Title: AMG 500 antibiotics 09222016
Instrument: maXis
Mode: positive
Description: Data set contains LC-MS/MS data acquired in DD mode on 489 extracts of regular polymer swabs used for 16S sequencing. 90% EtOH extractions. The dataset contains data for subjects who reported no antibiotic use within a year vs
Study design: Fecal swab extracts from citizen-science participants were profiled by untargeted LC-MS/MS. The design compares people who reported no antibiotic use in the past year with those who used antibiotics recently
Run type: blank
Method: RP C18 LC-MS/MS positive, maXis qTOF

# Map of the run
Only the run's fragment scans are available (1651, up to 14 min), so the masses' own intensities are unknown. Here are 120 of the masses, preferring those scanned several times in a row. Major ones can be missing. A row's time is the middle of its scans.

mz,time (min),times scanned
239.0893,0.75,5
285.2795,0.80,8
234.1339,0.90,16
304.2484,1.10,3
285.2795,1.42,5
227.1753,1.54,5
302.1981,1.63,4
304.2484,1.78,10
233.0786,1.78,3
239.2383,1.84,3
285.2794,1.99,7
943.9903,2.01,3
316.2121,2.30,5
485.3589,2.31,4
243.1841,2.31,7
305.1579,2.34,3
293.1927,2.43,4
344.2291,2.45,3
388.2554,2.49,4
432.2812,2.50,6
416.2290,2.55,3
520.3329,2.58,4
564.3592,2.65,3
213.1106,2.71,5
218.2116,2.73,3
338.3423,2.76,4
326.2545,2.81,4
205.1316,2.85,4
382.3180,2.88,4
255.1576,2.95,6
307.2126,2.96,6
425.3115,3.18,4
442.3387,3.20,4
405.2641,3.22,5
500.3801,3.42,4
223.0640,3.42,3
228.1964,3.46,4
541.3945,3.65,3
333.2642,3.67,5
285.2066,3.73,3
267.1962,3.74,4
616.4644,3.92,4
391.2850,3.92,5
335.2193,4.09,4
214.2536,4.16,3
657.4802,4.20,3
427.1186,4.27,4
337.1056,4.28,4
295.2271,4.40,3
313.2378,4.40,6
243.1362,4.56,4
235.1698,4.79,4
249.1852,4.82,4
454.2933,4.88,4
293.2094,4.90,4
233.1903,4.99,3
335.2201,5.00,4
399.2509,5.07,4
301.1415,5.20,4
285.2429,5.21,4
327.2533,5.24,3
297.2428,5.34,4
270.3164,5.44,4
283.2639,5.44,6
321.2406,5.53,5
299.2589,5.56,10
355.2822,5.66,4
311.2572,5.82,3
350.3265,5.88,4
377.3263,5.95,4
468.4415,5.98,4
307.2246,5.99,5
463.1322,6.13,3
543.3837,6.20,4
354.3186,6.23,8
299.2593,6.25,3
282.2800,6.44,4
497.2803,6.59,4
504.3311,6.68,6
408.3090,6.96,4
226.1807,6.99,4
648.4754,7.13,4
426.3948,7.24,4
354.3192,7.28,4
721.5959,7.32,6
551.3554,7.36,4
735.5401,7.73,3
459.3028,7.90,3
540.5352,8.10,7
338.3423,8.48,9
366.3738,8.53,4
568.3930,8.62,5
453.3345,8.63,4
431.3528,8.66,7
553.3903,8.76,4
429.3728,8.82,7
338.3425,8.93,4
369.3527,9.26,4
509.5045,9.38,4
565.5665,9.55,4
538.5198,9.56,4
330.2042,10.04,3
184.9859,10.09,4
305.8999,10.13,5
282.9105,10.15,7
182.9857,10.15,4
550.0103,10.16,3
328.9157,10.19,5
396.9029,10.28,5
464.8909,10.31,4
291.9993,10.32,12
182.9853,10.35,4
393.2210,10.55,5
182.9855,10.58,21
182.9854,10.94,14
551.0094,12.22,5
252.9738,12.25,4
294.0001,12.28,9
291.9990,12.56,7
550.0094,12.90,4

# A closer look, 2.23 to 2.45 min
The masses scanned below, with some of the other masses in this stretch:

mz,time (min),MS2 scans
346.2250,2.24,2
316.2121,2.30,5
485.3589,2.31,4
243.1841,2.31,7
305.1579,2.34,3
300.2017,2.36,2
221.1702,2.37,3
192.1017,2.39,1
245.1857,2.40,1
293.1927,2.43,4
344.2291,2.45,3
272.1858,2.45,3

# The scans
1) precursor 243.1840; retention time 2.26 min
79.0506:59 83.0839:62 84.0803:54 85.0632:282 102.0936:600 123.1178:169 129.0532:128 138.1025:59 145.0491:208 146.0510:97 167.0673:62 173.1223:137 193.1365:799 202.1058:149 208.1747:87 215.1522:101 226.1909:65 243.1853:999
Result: Precursor loses C2H4 to 215.1522. Small ions: 123.1178 C9H15+, 84.0803 C5H10N+.

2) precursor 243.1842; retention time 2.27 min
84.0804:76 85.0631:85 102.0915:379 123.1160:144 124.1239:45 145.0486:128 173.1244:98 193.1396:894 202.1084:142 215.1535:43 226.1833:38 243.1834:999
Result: Small ions: 123.1160 C9H15+, 84.0804 C5H10N+.

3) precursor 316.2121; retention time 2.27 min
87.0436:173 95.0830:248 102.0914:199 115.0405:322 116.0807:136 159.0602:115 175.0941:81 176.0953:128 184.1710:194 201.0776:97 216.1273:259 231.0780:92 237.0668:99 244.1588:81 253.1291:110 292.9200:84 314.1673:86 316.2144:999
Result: Precursor loses C5H8O4 to 184.1710. Small ions: 87.0436 C4H7O2+.

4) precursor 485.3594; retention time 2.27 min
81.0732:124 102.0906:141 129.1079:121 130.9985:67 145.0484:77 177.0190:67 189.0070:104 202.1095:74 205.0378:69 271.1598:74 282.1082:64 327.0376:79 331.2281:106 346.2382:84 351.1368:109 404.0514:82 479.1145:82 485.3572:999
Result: Ion formula probably C26H49N2O6+. This scan alone may not settle the call.

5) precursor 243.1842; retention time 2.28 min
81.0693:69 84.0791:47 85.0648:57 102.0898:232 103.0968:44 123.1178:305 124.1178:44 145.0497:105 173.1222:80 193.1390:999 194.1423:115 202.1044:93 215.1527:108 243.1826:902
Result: Precursor loses C2H4 to 215.1527. Small ions: 123.1178 C9H15+, 81.0693 C6H9+.

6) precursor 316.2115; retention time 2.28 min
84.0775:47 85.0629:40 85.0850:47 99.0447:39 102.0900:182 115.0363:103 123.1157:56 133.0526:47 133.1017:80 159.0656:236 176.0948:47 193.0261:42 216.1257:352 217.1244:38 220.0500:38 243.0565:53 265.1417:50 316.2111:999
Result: Ion C16H30NO5+, likely [M+H]+ of C16H29NO5; structure open.

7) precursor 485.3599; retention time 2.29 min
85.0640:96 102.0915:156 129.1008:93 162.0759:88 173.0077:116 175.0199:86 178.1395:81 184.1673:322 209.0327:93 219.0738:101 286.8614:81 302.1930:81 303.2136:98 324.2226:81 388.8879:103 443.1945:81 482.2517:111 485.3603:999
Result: Ion formula probably C26H49N2O6+. This scan alone may not settle the call.

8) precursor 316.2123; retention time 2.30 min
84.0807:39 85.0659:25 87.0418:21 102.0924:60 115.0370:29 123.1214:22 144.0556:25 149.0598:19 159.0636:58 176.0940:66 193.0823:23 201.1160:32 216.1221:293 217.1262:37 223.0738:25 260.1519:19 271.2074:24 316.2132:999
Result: Ion C16H30NO5+, likely [M+H]+ of C16H29NO5; structure open. This scan alone may not settle the call. Confidence 0.70.
Candidates for C16H29NO5 [M+H]+, with the chance of each: COC(=O)CCC(=O)OCCN1C(C)(C)CC(O)CC1(C)C 0.24; C=C(CC(=O)OC)OOCCN1C(C)(C)CC(O)CC1(C)C 0.14; other 0.62
Peaks: 316.2132 C16H30NO5+ precursor; 216.1221 C10H18NO4+; 201.1160 C13H15NO+•; 149.0598 C9H9O2+; 84.0807 C5H10N+

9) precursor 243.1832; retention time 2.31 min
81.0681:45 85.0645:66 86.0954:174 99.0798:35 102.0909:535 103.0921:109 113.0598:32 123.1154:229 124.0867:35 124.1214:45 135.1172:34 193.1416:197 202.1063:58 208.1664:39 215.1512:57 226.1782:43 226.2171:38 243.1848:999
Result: Precursor loses C2H4 to 215.1512. Small ions: 135.1172 C10H15+, 86.0954 C5H12N+.

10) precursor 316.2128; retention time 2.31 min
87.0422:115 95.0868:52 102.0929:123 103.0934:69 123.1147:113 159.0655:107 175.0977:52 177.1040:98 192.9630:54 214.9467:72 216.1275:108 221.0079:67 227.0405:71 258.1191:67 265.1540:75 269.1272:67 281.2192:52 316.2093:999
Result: Ion formula probably C16H30NO5+. This scan alone may not settle the call.

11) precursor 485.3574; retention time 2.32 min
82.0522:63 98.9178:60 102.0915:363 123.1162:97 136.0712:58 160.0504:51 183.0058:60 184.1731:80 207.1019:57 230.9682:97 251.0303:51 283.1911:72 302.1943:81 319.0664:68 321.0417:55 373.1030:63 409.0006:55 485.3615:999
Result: Ion formula probably C26H49N2O6+. This scan alone may not settle the call.

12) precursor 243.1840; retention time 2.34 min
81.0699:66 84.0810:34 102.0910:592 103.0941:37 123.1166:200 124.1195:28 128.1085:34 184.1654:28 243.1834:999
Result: Small ions: 123.1166 C9H15+, 84.0810 C5H10N+, 81.0699 C6H9+.

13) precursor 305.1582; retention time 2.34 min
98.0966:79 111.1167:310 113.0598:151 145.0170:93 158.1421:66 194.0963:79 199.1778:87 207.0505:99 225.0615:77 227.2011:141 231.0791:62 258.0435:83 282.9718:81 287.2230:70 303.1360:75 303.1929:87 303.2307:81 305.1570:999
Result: Ion formula probably C12H26NaO7+. This ion alone may not settle the call.

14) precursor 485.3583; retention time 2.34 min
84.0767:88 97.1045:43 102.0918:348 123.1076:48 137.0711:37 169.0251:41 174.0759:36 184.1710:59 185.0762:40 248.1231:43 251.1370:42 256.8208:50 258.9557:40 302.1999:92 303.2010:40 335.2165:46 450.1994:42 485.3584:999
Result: Ion formula probably C26H49N2O6+. Confidence 0.84.
Candidates for C26H48N2O6 [M+H]+, with the chance of each: CC(O)N1C(C)(C)CC(OC(=O)CCC(=O)OC2CC(C)(C)N(C(C)O)C(C)(C)C2)CC1(C)C 0.19; CC1(C)CC(OC(=O)CCC(=O)OC2CC(C)(C)N(CCO)C(C)(C)C2)CC(C)(C)N1CCO 0.18; CCON1C(C)(C)CC(OC(=O)CCC(=O)OC2CC(C)(C)N(OCC)C(C)(C)C2)CC1(C)C 0.14; CCCCCCCCCCCC(=O)NCCCCC(NC(=O)CCCCCCC(=O)O)C(=O)O 0.04; other 0.45
Peaks: 485.3584 C26H49N2O6+ precursor; 335.2165 C15H31N2O6+; 185.0762 C4H13N2O6+; 174.0759 C7H12NO4+; 169.0251 C6H5N2O4+; 137.0711 C7H9N2O+; 102.0918 C5H12NO+

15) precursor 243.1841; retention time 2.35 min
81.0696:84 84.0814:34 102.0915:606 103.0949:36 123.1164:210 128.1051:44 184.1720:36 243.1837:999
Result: Small ions: 123.1164 C9H15+, 84.0814 C5H10N+, 81.0696 C6H9+.

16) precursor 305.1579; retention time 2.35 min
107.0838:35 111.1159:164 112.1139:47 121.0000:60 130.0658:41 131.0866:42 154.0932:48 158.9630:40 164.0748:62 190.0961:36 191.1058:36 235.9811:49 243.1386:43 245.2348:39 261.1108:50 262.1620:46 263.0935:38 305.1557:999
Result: Ion formula probably C12H26NaO7+. This ion alone may not settle the call.

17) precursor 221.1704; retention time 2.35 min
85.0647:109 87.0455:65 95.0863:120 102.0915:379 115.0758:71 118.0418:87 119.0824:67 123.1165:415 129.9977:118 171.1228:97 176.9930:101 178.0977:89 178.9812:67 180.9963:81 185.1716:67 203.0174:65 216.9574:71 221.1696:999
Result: No confident match or formula.

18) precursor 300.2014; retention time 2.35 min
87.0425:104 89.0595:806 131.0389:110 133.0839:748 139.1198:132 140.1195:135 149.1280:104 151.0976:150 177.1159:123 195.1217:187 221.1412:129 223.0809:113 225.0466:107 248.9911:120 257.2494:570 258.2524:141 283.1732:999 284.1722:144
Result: Ion formula probably C12H30NO7+. This scan alone may not settle the call. Much of the strong signal is not assigned to this ion.

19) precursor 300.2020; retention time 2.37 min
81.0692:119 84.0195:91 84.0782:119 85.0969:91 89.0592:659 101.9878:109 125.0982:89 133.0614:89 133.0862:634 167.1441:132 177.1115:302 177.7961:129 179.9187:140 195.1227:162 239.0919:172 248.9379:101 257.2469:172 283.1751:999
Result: [M+NH4]+ of C12H26O7; best candidate, uncertain: Hexaethylene glycol, OCCOCCOCCOCCOCCOCCO. This scan alone may not settle the call. Confidence 0.53.
Candidates for C12H26O7 [M+NH4]+, with the chance of each: Hexaethylene glycol, OCCOCCOCCOCCOCCOCCO 0.53; other 0.47
Peaks: 283.1751 C12H27O7+; 195.1227 C8H19O5+; 167.1441 C11H19O+; 133.0862 C6H13O3+; 89.0592 C4H9O2+; 81.0692 C6H9+

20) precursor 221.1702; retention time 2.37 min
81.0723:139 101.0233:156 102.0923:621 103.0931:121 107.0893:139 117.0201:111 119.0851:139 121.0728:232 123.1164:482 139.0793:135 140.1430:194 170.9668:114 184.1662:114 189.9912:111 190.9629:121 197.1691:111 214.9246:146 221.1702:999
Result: Small ions: 102.0923 C5H12NO+.

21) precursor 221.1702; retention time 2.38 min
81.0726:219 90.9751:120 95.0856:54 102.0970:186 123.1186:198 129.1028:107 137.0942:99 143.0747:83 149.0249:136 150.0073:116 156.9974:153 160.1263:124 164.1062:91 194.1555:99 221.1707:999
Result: No confident match or formula.

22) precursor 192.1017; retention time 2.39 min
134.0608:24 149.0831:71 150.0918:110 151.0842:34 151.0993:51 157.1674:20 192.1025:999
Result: The ion is C11H14NO2+. Confidence 1.00.
Peaks: 192.1025 C11H14NO2+ precursor; 151.0993 C9H13NO+•; 150.0918 C9H12NO+; 149.0831 C9H11NO+•; 134.0608 C8H8NO+

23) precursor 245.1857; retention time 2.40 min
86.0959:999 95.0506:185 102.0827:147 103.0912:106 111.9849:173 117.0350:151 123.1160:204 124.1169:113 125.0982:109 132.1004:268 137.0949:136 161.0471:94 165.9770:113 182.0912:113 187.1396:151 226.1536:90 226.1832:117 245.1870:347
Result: Ion C12H25N2O3+, likely [M+H]+ of C12H24N2O3; structure open.

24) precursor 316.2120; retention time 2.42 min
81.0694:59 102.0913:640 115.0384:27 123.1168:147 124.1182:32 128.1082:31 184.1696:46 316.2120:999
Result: Ion C16H30NO5+, likely [M+H]+ of C16H29NO5; structure open. Confidence 0.90.
Candidates for C16H29NO5 [M+H]+, with the chance of each: COC(=O)CCC(=O)OCCN1C(C)(C)CC(O)CC1(C)C 0.11; CC1(C)CC(OC(=O)CCCC(=O)O)CC(C)(C)N1CCO (in silico) 0.03; COC(=O)CCC(=O)OC1CC(C)(C)N(CCO)C(C)(C)C1 (in silico) 0.03; other 0.83
Peaks: 316.2120 C16H30NO5+ precursor; 184.1696 C11H22NO+; 123.1168 C9H15+; 115.0384 C5H7O3+; 102.0913 C5H12NO+; 81.0694 C6H9+

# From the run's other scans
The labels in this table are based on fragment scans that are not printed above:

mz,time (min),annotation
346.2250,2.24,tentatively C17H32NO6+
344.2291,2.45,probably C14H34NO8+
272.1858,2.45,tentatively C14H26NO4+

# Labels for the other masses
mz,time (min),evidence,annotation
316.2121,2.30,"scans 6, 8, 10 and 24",probably C16H29NO5 [M+H]+
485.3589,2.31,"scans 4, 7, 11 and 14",tentatively C26H49N2O6+
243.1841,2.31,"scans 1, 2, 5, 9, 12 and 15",no label
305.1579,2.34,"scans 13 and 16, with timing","probably [M+Na]+ of the molecule that gives 300.2017 (tentatively Hexaethylene glycol), usually a lab contaminant"
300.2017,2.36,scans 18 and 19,"tentatively Hexaethylene glycol, C12H26O7 [M+NH4]+, usually a lab contaminant"
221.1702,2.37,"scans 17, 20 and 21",no label
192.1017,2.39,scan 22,C11H14NO2+
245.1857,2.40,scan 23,probably C12H24N2O3 [M+H]+
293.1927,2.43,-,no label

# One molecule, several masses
- At 2.36 min, 2 masses probably come from one molecule, tentatively Hexaethylene glycol (C12H26O7), usually a lab contaminant: 300.2017 [M+NH4]+ and 305.1579 [M+Na]+.